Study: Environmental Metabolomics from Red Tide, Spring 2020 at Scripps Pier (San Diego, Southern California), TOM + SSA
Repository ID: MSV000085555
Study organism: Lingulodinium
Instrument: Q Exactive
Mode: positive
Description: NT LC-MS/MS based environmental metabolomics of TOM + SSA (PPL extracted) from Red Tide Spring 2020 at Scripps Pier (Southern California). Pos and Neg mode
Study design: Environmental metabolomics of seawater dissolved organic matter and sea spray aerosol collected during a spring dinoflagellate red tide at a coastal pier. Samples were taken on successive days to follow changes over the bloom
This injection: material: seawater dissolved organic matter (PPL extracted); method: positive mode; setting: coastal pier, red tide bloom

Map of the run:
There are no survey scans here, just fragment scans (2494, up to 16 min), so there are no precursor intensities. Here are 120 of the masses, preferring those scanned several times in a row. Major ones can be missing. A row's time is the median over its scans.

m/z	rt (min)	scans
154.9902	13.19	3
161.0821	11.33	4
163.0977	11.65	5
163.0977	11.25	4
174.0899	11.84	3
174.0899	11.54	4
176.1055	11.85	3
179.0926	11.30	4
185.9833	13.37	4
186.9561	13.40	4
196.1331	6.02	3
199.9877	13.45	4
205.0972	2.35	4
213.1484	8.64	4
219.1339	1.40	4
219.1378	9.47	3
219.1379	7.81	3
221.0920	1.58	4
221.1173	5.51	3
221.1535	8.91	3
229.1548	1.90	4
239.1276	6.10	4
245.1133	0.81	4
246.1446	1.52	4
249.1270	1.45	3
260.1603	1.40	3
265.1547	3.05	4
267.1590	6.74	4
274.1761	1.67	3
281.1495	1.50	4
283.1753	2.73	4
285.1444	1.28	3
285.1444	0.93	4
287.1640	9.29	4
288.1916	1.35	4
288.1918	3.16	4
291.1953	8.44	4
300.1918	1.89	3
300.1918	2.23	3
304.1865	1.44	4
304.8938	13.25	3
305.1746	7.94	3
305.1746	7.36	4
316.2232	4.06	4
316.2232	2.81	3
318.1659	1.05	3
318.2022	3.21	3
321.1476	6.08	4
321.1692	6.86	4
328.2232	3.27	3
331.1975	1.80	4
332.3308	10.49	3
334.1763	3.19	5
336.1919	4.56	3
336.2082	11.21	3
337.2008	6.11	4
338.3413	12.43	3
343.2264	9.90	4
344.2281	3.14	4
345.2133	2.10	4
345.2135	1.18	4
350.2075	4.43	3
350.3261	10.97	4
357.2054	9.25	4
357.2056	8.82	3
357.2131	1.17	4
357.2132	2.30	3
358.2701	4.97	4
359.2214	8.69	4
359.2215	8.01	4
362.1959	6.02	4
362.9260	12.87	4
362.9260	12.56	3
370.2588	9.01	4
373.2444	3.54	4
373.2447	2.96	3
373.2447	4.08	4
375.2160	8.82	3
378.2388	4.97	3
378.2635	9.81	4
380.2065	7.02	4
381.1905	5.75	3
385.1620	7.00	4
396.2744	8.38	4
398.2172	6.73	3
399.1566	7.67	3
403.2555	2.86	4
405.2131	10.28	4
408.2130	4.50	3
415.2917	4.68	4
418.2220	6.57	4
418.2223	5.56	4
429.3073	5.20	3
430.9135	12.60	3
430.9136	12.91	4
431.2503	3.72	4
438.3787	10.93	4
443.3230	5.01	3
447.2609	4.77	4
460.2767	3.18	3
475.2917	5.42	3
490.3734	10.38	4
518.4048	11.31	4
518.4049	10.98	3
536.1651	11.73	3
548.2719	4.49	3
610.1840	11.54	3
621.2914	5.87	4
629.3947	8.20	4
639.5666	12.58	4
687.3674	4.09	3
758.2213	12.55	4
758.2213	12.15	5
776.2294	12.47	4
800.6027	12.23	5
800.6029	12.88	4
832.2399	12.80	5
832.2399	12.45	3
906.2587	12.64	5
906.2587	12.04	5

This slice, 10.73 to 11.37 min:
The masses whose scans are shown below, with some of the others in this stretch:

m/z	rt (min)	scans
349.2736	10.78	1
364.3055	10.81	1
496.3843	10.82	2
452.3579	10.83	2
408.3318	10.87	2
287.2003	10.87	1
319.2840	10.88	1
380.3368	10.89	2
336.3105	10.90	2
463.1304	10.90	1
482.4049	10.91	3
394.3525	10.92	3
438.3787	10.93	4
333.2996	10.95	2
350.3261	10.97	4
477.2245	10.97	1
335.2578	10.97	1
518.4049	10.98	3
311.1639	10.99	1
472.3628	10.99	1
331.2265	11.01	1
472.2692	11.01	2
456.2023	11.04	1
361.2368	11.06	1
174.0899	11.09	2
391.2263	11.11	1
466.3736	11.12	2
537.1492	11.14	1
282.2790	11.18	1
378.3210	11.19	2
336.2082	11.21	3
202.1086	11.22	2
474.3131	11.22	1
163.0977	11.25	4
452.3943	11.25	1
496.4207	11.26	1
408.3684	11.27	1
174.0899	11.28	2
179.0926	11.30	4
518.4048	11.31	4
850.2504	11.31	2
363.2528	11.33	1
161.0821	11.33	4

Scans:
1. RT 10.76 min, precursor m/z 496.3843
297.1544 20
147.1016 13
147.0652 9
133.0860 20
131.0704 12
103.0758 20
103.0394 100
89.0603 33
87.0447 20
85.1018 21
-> C25H54NO8+; most likely C25H50O8 as [M+NH4]+. No structure assigned. Class: Carboxylic acids and derivatives.
Ranked candidates for C25H50O8 [M+NH4]+:
- CCCCCCCCCCCCCOCCOCCOCCOCCOCCOCC(=O)O, p=0.28
- something else, p=0.72

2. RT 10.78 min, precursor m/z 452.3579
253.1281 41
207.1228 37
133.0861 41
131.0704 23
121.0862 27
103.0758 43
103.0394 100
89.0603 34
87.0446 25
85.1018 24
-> Tentatively CCCCCCCCCCCCCOCCOCCOCCOCCOCC(=O)O or a related isomer (C23H46O7, [M+NH4]+).

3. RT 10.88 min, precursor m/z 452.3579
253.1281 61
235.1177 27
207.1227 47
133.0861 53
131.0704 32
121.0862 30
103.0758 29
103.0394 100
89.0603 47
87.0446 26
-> C23H50NO7+; most likely C23H46O7 as [M+NH4]+. No structure assigned.

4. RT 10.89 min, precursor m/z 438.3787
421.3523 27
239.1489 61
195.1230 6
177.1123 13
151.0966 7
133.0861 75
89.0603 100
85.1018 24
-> C23H52NO6+; most likely C23H48O6 as [M+NH4]+. No structure assigned.

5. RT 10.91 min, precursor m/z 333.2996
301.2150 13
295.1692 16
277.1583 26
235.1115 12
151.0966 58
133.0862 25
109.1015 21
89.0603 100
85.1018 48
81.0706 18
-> C19H41O4+; most likely C19H40O4 as [M+H]+. No structure assigned.
Ranked candidates for C19H40O4 [M+H]+:
- 2-[2-(2-tridecoxyethoxy)ethoxy]ethanol, CCCCCCCCCCCCCOCCOCCOCCO, p=0.51
- something else, p=0.49

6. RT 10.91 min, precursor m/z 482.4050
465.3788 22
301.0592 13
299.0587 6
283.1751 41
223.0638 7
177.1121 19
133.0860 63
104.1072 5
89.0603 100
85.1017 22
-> C25H56NO7+; most likely C25H52O7 as [M+NH4]+. No structure assigned.

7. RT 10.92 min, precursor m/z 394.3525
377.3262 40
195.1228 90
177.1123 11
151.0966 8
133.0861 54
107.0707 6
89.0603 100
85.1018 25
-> C21H48NO5+; most likely C21H44O5 as [M+NH4]+. No structure assigned. Class: Organooxygen compounds.
Ranked candidates for C21H44O5 [M+NH4]+:
- 2-[2-[2-(2-tridecoxyethoxy)ethoxy]ethoxy]ethanol, CCCCCCCCCCCCCOCCOCCOCCOCCO, p=0.13
- 2-[2-[2-(2-tridecan-7-yloxyethoxy)ethoxy]ethoxy]ethanol, CCCCCCC(CCCCCC)OCCOCCOCCOCCO, p=0.06
- CCCCCCCCCCCC(C)OCCOCCOCCOCCO (in silico), p=0.04
- something else, p=0.77

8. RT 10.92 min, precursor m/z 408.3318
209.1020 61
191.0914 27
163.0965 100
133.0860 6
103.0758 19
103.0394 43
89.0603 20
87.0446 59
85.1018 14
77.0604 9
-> C21H46NO6+; most likely C21H42O6 as [M+NH4]+. No structure assigned.

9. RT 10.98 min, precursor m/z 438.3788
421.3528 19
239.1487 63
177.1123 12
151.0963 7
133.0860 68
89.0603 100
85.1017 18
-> C23H52NO6+; most likely C23H48O6 as [M+NH4]+. No structure assigned.

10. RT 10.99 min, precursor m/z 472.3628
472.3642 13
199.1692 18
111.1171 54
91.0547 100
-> Ion formula C26H50NO6+; adduct and structure open. A better scan would help confirm this.

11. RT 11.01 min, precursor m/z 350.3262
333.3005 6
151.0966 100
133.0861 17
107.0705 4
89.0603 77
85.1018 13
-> Comes out with scan 5, and the two masses fit one molecule, C19H40O4, as [M+H]+ there and [M+NH4]+ here. So this ion is probably C19H44NO4+.
Ranked candidates for C19H40O4 [M+NH4]+:
- 2-[2-(2-tridecoxyethoxy)ethoxy]ethanol, CCCCCCCCCCCCCOCCOCCOCCO, p=0.50
- 2-[2-(2-tridecan-2-yloxyethoxy)ethoxy]ethanol, CCCCCCCCCCCC(C)OCCOCCOCCO, p=0.09
- something else, p=0.41

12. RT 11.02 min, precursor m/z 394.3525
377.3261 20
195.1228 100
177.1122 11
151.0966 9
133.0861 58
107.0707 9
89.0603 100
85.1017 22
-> C21H48NO5+; most likely C21H44O5 as [M+NH4]+. No structure assigned.
Ranked candidates for C21H44O5 [M+NH4]+:
- 2-[2-[2-(2-tridecoxyethoxy)ethoxy]ethoxy]ethanol, CCCCCCCCCCCCCOCCOCCOCCOCCO, p=0.13
- 2-[2-[2-(2-tridecan-7-yloxyethoxy)ethoxy]ethoxy]ethanol, CCCCCCC(CCCCCC)OCCOCCOCCOCCO, p=0.06
- CCCCCCCCCCCC(C)OCCOCCOCCOCCO (in silico), p=0.04
- something else, p=0.77

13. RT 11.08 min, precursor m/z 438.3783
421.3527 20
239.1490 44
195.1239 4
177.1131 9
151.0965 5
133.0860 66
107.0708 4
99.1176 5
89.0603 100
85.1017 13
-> C23H52NO6+; most likely C23H48O6 as [M+NH4]+. No structure assigned. Class: Organooxygen compounds.

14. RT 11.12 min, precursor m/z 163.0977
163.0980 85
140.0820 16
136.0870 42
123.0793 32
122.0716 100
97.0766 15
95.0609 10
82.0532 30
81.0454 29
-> Ion formula C8H11N4+; adduct and structure open.

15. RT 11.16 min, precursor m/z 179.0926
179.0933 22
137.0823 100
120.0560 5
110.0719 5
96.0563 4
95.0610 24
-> Ion formula C8H11N4O+; adduct and structure open.

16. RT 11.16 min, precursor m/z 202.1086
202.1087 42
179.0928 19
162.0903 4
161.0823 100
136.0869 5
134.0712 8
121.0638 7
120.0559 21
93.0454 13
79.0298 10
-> Ion formula C10H12N5+; adduct and structure open.

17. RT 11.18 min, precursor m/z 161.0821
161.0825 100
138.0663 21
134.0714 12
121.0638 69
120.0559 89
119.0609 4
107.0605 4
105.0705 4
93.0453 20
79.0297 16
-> Ion formula C8H9N4+; adduct and structure open.

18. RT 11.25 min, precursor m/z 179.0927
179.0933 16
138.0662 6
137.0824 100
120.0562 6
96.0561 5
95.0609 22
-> Ion formula C8H11N4O+; adduct and structure open.

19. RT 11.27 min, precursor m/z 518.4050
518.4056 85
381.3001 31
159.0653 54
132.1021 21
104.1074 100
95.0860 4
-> Tentatively LDGCC 18:0, CCCCCCCCCCCCCCCCCC(=O)OCC(O)COC(OCC[N+](C)(C)C)C(=O)[O-] or a related isomer (C28H55NO7, [M+H]+). A better scan would help confirm this.

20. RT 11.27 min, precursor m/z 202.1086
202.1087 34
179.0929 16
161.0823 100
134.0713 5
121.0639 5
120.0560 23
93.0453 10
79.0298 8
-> Ion formula C10H12N5+; adduct and structure open.

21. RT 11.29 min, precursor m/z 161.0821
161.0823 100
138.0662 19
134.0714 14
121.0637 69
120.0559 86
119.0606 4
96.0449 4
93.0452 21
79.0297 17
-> Ion formula C8H9N4+; adduct and structure open.

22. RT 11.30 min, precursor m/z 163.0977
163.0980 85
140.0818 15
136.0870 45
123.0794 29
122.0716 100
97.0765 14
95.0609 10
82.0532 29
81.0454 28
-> Ion formula C8H11N4+; adduct and structure open.

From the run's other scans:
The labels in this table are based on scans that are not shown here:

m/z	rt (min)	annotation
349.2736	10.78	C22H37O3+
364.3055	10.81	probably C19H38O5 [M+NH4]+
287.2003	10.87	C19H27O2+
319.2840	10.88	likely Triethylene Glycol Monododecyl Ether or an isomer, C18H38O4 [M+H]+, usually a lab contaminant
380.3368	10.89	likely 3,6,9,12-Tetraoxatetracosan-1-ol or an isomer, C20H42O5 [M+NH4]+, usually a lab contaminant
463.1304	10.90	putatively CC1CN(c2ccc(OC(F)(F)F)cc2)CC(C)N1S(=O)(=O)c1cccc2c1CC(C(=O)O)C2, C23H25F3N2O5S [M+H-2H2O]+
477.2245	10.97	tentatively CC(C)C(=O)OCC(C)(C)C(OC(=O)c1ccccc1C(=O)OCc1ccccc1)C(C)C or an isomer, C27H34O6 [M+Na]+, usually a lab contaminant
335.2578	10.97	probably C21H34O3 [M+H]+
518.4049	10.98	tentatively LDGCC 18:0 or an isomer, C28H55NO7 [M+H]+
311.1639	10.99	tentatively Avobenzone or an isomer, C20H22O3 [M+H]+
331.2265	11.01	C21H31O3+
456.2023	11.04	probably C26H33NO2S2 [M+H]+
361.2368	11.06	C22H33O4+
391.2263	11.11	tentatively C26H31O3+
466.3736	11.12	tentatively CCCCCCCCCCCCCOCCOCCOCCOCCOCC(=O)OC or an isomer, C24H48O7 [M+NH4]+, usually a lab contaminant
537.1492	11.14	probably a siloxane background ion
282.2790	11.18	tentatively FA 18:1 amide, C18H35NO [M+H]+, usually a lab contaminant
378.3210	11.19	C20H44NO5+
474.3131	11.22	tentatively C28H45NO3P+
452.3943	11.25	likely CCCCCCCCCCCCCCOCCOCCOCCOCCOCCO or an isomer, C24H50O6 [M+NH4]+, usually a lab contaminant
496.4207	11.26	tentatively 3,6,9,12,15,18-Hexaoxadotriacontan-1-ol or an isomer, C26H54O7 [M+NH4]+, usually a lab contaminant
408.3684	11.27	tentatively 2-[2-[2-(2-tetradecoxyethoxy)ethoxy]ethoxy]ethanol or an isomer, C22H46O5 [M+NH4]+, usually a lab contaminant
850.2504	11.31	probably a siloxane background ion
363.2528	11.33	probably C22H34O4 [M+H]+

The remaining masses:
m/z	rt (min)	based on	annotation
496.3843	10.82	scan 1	probably C25H50O8 [M+NH4]+
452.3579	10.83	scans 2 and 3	tentatively CCCCCCCCCCCCCOCCOCCOCCOCCOCC(=O)O or an isomer, C23H46O7 [M+NH4]+, usually a lab contaminant
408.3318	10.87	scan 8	probably C21H42O6 [M+NH4]+
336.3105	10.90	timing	probably [M+NH4]+ of the molecule that gives 319.2840 (likely Triethylene Glycol Monododecyl Ether or an isomer), usually a lab contaminant
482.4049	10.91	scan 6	probably C25H52O7 [M+NH4]+
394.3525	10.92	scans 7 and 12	probably C21H44O5 [M+NH4]+
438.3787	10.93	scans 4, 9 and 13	probably C23H48O6 [M+NH4]+
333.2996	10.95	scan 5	probably C19H40O4 [M+H]+
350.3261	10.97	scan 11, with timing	probably [M+NH4]+ of the molecule that gives 333.2996 (C19H40O4)
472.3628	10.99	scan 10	probably C26H50NO6+
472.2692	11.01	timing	probably [M+NH4]+ of the molecule that gives 477.2245 (C27H34O6), usually a lab contaminant
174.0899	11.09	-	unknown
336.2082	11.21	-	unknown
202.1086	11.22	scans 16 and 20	C10H12N5+
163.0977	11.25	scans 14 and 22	C8H11N4+
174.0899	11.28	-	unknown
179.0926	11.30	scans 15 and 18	C8H11N4O+
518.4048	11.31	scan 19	tentatively LDGCC 18:0 or an isomer, C28H55NO7 [M+H]+
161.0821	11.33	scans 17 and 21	C8H9N4+

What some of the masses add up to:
- At 10.88 min, 2 masses probably come from one molecule, likely Triethylene Glycol Monododecyl Ether or an isomer (C18H38O4), usually a lab contaminant: 319.2840 [M+H]+ and 336.3105 [M+NH4]+.
- At 10.95 min, 2 masses probably come from one molecule, C19H40O4: 333.2996 [M+H]+ and 350.3261 [M+NH4]+.
- At 10.97 min, 2 masses probably come from one molecule, tentatively CC(C)C(=O)OCC(C)(C)C(OC(=O)c1ccccc1C(=O)OCc1ccccc1)C(C)C or an isomer (C27H34O6), usually a lab contaminant: 477.2245 [M+Na]+ and 472.2692 [M+NH4]+.